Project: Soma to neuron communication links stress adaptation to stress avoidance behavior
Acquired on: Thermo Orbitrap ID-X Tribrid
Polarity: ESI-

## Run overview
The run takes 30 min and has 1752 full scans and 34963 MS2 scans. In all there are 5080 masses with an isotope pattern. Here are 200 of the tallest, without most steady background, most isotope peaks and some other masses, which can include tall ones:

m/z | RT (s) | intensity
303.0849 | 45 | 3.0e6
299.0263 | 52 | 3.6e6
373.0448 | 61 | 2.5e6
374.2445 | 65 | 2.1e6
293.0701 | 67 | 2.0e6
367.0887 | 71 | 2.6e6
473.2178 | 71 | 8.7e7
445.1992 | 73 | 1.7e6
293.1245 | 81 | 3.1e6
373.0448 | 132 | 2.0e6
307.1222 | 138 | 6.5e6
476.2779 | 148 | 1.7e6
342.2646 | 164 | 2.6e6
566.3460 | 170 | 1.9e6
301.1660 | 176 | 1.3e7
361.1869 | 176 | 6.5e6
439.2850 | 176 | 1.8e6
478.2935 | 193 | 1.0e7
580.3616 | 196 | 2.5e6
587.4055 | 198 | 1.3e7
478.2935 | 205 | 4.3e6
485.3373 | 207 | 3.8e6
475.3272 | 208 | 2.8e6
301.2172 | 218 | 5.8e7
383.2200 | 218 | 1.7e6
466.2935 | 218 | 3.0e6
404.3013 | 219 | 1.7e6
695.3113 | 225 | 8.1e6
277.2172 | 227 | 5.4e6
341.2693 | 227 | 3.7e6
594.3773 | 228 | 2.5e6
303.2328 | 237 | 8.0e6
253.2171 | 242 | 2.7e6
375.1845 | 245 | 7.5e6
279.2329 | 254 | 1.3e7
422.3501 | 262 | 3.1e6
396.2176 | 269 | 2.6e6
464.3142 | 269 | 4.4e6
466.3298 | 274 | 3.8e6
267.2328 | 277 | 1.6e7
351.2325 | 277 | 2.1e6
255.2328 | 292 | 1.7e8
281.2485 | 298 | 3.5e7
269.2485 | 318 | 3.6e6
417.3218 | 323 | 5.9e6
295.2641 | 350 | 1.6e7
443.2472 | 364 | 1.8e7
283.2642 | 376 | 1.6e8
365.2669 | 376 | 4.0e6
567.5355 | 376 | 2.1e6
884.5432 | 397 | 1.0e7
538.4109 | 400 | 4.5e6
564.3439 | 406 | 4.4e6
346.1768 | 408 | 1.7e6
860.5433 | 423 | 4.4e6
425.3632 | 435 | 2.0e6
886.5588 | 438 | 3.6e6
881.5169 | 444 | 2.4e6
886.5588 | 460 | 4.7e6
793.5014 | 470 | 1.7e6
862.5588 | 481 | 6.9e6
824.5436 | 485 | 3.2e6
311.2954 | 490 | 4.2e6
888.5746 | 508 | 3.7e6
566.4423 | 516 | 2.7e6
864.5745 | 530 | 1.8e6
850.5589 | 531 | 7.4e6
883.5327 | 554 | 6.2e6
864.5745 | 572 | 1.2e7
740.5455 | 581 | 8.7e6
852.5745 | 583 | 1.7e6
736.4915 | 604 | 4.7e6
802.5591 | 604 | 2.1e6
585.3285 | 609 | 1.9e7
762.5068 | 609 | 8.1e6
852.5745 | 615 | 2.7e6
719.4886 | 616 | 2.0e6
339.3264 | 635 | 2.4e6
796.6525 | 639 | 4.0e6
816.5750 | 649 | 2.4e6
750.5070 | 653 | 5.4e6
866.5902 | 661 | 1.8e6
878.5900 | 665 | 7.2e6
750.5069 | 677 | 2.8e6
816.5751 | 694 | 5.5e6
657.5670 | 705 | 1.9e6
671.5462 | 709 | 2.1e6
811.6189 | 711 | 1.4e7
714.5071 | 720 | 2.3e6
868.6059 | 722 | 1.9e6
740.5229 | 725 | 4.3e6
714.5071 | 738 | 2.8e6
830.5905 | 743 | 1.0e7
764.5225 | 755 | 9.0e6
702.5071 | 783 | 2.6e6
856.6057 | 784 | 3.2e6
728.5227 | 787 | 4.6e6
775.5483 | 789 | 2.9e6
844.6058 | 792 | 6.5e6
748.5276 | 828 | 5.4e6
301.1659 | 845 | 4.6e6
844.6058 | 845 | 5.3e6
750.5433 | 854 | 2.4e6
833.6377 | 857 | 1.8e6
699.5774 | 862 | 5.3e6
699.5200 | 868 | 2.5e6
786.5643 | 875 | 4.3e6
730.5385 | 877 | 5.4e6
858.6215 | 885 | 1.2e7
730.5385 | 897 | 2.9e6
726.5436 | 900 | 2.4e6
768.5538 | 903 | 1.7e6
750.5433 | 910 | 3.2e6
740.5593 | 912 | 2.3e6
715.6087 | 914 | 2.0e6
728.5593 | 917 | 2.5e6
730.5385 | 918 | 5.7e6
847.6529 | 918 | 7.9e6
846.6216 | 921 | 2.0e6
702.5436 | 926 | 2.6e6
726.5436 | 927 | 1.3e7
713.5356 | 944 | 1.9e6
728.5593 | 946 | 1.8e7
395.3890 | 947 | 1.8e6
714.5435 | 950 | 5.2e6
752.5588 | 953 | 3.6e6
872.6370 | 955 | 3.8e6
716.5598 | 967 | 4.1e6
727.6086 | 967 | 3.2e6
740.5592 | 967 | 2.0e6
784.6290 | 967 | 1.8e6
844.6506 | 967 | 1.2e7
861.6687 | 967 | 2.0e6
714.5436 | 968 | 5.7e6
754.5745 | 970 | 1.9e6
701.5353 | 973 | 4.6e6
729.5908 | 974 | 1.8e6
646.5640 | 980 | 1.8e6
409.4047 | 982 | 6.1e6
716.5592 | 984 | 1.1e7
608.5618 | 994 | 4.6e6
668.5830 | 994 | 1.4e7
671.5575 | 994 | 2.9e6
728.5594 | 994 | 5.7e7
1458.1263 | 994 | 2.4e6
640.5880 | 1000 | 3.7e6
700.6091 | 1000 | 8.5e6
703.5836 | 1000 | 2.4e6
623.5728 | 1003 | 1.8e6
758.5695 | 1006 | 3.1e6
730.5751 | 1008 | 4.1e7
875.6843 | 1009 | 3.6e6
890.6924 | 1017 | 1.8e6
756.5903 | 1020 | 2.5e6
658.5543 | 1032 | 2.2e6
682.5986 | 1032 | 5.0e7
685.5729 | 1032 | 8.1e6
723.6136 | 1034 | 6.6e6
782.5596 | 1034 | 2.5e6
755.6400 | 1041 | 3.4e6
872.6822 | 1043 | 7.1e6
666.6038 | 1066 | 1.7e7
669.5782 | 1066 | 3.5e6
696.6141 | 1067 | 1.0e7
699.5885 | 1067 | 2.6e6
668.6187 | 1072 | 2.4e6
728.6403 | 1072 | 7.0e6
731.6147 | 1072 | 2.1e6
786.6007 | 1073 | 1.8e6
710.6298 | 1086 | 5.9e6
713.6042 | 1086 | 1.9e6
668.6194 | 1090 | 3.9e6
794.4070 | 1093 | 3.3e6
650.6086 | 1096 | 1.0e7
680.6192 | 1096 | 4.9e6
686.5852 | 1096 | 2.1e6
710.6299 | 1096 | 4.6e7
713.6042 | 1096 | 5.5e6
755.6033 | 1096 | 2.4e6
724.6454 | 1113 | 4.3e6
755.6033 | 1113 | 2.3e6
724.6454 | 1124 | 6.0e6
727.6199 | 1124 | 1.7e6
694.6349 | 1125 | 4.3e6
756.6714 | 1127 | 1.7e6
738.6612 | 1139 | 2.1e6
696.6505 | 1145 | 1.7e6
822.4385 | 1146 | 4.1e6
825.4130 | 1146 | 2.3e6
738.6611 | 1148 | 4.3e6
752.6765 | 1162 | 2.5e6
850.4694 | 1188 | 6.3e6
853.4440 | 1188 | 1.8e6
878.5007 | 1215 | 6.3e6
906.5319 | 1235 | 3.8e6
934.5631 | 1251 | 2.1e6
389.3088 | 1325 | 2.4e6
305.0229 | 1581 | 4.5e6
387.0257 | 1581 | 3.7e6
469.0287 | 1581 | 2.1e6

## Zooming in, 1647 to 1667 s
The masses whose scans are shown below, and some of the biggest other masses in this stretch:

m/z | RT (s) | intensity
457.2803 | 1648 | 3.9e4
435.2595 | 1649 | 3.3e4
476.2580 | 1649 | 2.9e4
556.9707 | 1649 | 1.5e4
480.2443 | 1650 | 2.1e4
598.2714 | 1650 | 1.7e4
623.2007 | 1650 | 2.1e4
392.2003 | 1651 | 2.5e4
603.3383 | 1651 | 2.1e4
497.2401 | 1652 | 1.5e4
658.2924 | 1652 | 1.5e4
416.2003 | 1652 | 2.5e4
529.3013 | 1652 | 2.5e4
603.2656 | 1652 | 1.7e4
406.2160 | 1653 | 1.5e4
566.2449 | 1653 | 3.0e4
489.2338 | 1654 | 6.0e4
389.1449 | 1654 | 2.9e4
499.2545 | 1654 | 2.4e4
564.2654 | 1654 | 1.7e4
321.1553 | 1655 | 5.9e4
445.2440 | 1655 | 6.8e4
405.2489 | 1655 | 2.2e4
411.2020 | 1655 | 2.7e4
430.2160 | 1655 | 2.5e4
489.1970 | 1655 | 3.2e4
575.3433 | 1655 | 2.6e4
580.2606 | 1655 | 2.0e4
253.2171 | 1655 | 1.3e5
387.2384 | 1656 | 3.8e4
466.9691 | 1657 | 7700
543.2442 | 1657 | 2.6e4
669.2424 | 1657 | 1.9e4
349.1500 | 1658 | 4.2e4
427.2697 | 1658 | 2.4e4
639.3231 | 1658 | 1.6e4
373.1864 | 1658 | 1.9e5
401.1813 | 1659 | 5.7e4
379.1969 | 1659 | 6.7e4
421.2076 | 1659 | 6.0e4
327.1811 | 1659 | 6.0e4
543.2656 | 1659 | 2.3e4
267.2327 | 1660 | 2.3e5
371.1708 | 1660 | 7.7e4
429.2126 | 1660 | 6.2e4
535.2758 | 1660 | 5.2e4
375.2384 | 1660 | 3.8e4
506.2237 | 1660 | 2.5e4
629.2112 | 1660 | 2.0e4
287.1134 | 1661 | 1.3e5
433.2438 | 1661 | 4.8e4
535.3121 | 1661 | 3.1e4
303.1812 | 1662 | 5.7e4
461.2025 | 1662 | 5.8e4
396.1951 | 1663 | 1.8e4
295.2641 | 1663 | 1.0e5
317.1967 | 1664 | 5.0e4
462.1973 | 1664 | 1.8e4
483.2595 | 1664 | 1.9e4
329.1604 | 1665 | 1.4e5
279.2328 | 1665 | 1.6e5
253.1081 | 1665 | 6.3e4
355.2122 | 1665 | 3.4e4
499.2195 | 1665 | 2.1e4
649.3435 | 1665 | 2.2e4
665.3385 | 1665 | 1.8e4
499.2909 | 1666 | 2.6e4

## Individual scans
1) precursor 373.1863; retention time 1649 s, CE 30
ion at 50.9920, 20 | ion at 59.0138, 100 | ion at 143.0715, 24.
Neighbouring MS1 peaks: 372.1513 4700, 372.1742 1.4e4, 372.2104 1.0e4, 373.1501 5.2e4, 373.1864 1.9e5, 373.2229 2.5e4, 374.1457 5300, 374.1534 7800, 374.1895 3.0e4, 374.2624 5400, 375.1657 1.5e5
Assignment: Peaks explained: 143.0715 C7H11O3-, 59.0138 C2H3O2-. The ion is C18H29O8-. Estimated probability 0.97.

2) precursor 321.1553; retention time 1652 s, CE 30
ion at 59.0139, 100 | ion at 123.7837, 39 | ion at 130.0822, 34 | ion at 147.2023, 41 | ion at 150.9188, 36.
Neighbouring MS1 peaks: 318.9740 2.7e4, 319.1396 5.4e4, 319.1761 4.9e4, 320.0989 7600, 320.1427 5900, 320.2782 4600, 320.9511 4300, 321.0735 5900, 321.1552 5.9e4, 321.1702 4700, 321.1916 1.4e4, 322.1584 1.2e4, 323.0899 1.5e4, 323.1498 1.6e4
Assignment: The ion is C14H25O8-. A better scan would help confirm this. Much of the strong signal is not assigned to this ion.

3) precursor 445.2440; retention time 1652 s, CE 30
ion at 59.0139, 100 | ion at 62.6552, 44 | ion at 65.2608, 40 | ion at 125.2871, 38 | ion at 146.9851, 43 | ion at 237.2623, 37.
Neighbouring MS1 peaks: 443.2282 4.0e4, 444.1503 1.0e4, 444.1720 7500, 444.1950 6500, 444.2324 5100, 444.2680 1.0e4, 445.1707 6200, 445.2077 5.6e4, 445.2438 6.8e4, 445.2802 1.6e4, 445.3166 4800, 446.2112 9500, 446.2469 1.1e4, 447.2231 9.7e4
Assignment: Ion formula probably C22H37O9-. A better scan would help confirm this. Much of the strong signal is not assigned to this ion. The spectrum may be mixed.

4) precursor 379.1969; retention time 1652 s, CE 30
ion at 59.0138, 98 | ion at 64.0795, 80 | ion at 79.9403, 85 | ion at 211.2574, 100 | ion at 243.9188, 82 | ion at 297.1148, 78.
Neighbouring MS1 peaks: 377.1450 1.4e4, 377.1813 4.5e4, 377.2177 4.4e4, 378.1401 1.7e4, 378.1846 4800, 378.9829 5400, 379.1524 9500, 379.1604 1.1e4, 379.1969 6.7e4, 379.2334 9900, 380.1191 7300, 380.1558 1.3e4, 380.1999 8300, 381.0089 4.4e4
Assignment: Ion formula probably C17H31O9-. A better scan would help confirm this. Much of the strong signal is not assigned to this ion.

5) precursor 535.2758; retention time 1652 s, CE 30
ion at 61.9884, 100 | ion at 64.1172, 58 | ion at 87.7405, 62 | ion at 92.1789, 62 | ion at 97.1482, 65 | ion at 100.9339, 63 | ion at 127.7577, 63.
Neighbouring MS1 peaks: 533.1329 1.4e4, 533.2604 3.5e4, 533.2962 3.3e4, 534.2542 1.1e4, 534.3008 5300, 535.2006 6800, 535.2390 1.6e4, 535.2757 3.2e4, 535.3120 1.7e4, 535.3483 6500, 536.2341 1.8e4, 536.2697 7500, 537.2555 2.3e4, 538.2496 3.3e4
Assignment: Ion formula probably C25H43O12-. Another ion of the same compound would help confirm this. Much of the strong signal is not assigned to this ion. The spectrum may be mixed.

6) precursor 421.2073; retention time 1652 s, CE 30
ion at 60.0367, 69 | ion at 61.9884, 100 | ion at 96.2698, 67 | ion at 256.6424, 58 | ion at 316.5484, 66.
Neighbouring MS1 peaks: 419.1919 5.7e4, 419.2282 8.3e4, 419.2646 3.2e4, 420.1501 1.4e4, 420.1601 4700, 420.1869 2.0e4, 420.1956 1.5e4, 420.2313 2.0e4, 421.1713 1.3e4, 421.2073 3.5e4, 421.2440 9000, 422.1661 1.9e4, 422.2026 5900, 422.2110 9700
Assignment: Ion formula probably C19H33O10-. Another ion of the same compound would help confirm this. Much of the strong signal is not assigned to this ion.

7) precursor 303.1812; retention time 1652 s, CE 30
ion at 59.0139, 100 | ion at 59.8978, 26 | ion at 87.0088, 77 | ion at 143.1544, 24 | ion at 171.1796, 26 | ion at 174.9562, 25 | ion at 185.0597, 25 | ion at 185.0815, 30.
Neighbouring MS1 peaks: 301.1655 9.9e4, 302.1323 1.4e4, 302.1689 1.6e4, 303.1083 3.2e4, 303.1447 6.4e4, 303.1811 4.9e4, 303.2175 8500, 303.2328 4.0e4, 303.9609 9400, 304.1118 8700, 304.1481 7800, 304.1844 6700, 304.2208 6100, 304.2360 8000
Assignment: The ion is C15H27O6-. A better scan would help confirm this. Estimated probability 0.92. The spectrum may be mixed.

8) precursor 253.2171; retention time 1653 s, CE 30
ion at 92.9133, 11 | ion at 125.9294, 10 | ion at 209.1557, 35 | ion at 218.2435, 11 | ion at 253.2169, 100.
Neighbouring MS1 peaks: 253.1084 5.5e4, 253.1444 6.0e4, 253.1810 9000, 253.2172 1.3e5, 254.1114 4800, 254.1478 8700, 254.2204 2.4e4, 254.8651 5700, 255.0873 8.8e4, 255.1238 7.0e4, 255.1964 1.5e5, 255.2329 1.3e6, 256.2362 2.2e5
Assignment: C16H29O2-; most likely C16H30O2 as [M-H]-. No structure assigned.

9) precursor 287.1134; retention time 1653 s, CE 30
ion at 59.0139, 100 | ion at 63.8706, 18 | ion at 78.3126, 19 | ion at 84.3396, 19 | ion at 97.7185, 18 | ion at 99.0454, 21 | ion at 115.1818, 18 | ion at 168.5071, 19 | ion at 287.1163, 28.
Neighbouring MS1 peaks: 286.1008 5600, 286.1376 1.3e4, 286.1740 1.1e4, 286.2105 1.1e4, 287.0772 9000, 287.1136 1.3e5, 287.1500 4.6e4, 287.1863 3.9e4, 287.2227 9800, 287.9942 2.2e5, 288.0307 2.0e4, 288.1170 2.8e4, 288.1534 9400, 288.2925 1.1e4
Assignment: Fragment formulas: 99.0454 C5H7O2-, 59.0139 C2H3O2-. The ion is C13H19O7-. Estimated probability 0.95.

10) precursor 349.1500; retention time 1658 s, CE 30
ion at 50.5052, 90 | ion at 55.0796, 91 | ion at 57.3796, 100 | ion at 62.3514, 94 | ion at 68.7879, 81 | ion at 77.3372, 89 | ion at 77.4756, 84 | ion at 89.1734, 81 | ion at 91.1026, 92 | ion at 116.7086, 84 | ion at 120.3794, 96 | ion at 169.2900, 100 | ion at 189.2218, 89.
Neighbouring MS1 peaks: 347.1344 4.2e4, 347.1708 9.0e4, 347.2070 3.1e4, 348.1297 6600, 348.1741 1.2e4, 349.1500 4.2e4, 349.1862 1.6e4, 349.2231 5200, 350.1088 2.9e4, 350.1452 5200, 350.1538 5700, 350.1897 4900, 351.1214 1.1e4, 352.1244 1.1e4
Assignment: Ion formula probably C15H25O9-. Another ion of the same compound would help confirm this. Much of the strong signal is not assigned to this ion.

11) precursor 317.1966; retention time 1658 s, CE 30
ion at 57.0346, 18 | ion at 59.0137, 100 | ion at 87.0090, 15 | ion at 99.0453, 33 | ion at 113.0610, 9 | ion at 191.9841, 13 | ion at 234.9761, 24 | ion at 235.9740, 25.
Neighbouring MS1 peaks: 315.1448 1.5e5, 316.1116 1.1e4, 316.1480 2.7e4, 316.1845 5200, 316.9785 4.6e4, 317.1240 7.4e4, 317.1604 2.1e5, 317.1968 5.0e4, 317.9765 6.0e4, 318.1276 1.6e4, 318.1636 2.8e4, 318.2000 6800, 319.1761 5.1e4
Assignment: Assigned ions: 99.0453 C5H7O2-, 59.0137 C2H3O2-, 57.0346 C3H5O-. Ion formula probably C16H29O6-. Estimated probability 0.61. The spectrum may be mixed.

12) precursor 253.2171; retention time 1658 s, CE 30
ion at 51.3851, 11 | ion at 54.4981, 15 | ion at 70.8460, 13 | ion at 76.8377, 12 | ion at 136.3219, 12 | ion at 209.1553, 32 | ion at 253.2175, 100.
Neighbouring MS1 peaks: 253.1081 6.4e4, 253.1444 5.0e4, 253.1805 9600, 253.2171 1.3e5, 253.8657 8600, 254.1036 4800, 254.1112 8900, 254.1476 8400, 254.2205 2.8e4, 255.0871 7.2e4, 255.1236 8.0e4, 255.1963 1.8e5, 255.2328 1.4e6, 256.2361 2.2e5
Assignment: The ion is C16H29O2-. A better scan would help confirm this. The spectrum may be mixed.

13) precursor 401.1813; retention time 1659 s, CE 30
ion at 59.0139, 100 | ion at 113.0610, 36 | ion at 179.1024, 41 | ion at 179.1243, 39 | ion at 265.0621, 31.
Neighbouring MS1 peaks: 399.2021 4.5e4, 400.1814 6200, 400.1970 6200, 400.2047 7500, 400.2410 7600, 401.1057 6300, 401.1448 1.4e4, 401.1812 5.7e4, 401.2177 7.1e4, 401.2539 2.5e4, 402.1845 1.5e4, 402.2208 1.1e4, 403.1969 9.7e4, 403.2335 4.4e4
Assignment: Ion formula probably C19H29O9-. A better scan would help confirm this. Estimated probability 0.83. The spectrum may be mixed.

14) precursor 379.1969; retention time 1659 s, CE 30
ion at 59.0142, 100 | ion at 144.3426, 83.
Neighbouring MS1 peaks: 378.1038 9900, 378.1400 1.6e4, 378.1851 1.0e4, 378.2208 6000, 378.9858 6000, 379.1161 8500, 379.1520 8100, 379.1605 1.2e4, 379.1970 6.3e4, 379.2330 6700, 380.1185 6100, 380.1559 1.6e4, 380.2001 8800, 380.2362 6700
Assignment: Ion formula probably C17H31O9-. A better scan would help confirm this. Estimated probability 0.88.

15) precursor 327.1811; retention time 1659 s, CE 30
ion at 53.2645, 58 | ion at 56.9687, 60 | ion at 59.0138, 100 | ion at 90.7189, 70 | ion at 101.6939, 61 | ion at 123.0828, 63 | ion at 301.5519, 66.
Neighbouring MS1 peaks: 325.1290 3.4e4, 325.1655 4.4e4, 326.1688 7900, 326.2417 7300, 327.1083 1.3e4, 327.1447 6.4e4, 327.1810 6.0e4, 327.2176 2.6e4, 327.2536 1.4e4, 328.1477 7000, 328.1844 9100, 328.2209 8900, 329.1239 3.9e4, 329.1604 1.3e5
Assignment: Ion formula probably C17H27O6-. Much of the strong signal is not assigned to this ion. The spectrum may be mixed.

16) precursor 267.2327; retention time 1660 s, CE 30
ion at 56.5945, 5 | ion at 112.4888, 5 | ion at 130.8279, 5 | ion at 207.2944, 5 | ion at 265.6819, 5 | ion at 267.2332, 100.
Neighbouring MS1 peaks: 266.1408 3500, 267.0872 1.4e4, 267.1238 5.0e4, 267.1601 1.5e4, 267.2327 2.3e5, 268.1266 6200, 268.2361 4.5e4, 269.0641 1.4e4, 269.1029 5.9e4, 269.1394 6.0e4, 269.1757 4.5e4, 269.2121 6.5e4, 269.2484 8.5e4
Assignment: The ion is C17H31O2-. A better scan would help confirm this.

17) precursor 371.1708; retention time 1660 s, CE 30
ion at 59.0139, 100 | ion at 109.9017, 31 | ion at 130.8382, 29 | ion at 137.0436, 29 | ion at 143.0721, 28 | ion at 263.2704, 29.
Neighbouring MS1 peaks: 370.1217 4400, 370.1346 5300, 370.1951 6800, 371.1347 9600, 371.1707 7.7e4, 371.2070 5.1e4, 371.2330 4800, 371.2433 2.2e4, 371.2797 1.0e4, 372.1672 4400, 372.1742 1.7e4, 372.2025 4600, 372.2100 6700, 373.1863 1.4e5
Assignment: The ion is C18H27O8-. A better scan would help confirm this. Estimated probability 0.97. The spectrum may be mixed.

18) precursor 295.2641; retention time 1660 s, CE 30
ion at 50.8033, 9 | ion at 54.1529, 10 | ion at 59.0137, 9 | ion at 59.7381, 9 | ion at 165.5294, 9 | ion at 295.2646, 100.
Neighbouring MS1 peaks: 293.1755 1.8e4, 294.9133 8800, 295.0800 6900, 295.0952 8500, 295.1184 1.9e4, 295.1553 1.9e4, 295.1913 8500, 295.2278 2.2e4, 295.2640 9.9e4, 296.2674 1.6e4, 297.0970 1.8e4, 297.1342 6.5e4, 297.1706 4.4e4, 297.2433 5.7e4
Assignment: Ion formula probably C19H35O2-. A better scan would help confirm this.

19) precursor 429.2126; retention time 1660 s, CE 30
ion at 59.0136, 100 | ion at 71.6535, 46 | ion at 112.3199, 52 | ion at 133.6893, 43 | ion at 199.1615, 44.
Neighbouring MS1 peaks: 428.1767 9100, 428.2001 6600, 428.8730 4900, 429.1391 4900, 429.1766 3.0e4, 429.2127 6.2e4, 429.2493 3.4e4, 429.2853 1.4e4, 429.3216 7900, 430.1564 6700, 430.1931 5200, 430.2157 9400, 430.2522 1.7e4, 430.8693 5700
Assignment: Ion formula probably C21H33O9-. A better scan would help confirm this. Much of the strong signal is not assigned to this ion. The spectrum may be mixed.

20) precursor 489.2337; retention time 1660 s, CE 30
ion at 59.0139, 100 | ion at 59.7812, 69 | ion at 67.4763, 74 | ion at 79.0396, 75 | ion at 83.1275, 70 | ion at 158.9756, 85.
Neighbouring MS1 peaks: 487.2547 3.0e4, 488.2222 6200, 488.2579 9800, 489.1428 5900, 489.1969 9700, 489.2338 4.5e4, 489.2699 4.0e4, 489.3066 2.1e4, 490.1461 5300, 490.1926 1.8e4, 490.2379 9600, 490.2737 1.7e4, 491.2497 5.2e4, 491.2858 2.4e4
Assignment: Ion formula probably C23H37O11-. Another ion of the same compound would help confirm this. Much of the strong signal is not assigned to this ion. The spectrum may be mixed.

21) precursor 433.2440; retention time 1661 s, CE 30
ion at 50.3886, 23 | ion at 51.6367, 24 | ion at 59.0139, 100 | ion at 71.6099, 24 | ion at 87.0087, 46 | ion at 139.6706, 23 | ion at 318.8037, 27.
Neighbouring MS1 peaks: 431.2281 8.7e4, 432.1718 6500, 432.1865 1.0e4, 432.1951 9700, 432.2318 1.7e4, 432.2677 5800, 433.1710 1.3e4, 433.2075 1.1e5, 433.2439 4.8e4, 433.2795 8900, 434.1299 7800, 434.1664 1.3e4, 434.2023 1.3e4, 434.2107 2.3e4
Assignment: Ion formula probably C21H37O9-. Another ion of the same compound would help confirm this. Estimated probability 0.88. The spectrum may be mixed.

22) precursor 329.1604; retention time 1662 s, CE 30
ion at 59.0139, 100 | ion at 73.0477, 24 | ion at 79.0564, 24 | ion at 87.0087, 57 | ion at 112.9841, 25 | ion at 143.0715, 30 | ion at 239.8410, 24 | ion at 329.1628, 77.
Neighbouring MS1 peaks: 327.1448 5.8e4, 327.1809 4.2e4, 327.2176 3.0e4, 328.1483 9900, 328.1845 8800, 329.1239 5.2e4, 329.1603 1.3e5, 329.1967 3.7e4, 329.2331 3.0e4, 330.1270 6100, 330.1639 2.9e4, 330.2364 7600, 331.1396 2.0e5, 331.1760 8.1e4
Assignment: Candidate ion formulas, none certain: C16H25O7- 0.72. If C16H25O7-: fragments: 143.0715 C7H11O3-, 87.0087 C3H3O3-, 59.0139 C2H3O2-.

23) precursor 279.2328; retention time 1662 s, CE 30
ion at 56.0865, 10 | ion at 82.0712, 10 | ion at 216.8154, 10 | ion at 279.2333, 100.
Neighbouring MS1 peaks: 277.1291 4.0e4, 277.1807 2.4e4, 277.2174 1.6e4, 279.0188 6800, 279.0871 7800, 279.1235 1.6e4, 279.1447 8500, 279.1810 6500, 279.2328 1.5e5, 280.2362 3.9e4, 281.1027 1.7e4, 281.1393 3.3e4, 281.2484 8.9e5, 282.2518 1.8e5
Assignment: The ion is C18H31O2-. A better scan would help confirm this.

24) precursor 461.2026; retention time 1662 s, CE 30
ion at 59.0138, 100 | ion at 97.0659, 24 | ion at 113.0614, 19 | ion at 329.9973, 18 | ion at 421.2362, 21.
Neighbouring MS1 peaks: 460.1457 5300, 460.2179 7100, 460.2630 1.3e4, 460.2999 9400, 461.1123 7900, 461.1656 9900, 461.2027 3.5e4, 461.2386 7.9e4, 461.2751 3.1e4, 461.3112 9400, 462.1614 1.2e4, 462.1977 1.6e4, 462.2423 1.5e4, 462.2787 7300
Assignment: Fragment formulas: 113.0614 C6H9O2-, 97.0659 C6H9O-, 59.0138 C2H3O2-. Ion formula probably C21H33O11-. Estimated probability 0.85. The spectrum may be mixed.

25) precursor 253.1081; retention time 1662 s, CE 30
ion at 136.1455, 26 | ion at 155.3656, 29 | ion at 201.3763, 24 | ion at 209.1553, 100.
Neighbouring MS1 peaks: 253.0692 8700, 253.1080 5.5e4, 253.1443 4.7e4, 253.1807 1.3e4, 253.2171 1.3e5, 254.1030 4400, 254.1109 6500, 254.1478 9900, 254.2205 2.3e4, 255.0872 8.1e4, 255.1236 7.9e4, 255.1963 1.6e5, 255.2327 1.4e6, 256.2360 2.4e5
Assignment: Ion formula probably C13H17O5-. Another ion of the same compound would help confirm this. The spectrum may be mixed.

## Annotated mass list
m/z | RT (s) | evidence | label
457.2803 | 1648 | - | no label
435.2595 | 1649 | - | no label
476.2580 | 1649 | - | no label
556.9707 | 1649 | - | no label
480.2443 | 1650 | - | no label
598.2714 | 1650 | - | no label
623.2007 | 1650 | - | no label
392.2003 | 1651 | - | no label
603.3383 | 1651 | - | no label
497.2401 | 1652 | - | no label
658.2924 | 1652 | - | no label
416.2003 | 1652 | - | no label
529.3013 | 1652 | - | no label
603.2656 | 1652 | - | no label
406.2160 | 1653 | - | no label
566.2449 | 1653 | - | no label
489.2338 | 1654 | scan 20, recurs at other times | tentatively C23H37O11- (the spectrum may be mixed) (perhaps background, or a peak's tail)
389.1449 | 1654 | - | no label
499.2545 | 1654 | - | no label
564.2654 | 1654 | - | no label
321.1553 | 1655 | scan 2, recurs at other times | probably C14H25O8- (the spectrum may be mixed) (perhaps background, or a peak's tail)
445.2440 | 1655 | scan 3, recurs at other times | tentatively C22H37O9- (the spectrum may be mixed) (perhaps background, or a peak's tail)
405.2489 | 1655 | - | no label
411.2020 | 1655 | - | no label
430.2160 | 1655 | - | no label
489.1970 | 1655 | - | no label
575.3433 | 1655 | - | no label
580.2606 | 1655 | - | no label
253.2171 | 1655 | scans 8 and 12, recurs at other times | probably C16H30O2 [M-H]- (perhaps background, or a peak's tail)
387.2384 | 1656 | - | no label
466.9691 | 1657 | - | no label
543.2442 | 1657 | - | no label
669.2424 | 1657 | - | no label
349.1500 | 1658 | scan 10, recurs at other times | tentatively C15H25O9- (the spectrum may be mixed) (perhaps background, or a peak's tail)
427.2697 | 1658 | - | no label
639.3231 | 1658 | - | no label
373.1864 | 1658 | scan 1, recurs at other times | C18H29O8- (perhaps background, or a peak's tail)
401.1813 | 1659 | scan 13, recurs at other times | tentatively C19H29O9- (the spectrum may be mixed) (perhaps background, or a peak's tail)
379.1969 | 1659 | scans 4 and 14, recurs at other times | tentatively C17H31O9- (the spectrum may be mixed) (perhaps background, or a peak's tail)
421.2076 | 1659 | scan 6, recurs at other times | tentatively C19H33O10- (the spectrum may be mixed) (perhaps background, or a peak's tail)
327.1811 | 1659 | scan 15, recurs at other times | tentatively C17H27O6- (the spectrum may be mixed) (perhaps background, or a peak's tail)
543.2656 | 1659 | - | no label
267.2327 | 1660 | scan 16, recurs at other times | probably C17H31O2- (perhaps background, or a peak's tail)
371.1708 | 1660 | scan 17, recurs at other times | probably C18H27O8- (the spectrum may be mixed) (perhaps background, or a peak's tail)
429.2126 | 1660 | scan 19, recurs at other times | tentatively C21H33O9- (the spectrum may be mixed) (perhaps background, or a peak's tail)
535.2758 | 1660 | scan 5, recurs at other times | tentatively C25H43O12- (the spectrum may be mixed) (perhaps background, or a peak's tail)
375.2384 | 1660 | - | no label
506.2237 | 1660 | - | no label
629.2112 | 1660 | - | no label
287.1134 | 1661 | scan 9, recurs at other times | C13H19O7- (perhaps background, or a peak's tail)
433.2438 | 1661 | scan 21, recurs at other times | tentatively C21H37O9- (the spectrum may be mixed) (perhaps background, or a peak's tail)
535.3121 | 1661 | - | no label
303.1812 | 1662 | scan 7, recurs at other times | probably C15H27O6- (the spectrum may be mixed) (perhaps background, or a peak's tail)
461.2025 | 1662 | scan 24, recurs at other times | tentatively C21H33O11- (the spectrum may be mixed) (perhaps background, or a peak's tail)
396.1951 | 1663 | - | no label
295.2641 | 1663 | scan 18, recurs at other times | tentatively C19H35O2- (perhaps background, or a peak's tail)
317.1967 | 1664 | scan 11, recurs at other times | tentatively C16H29O6- (the spectrum may be mixed) (perhaps background, or a peak's tail)
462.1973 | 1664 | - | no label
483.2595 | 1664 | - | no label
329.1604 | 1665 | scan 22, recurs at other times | no label (perhaps background, or a peak's tail)
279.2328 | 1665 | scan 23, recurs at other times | probably C18H31O2- (perhaps background, or a peak's tail)
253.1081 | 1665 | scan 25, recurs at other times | tentatively C13H17O5- (the spectrum may be mixed) (perhaps background, or a peak's tail)
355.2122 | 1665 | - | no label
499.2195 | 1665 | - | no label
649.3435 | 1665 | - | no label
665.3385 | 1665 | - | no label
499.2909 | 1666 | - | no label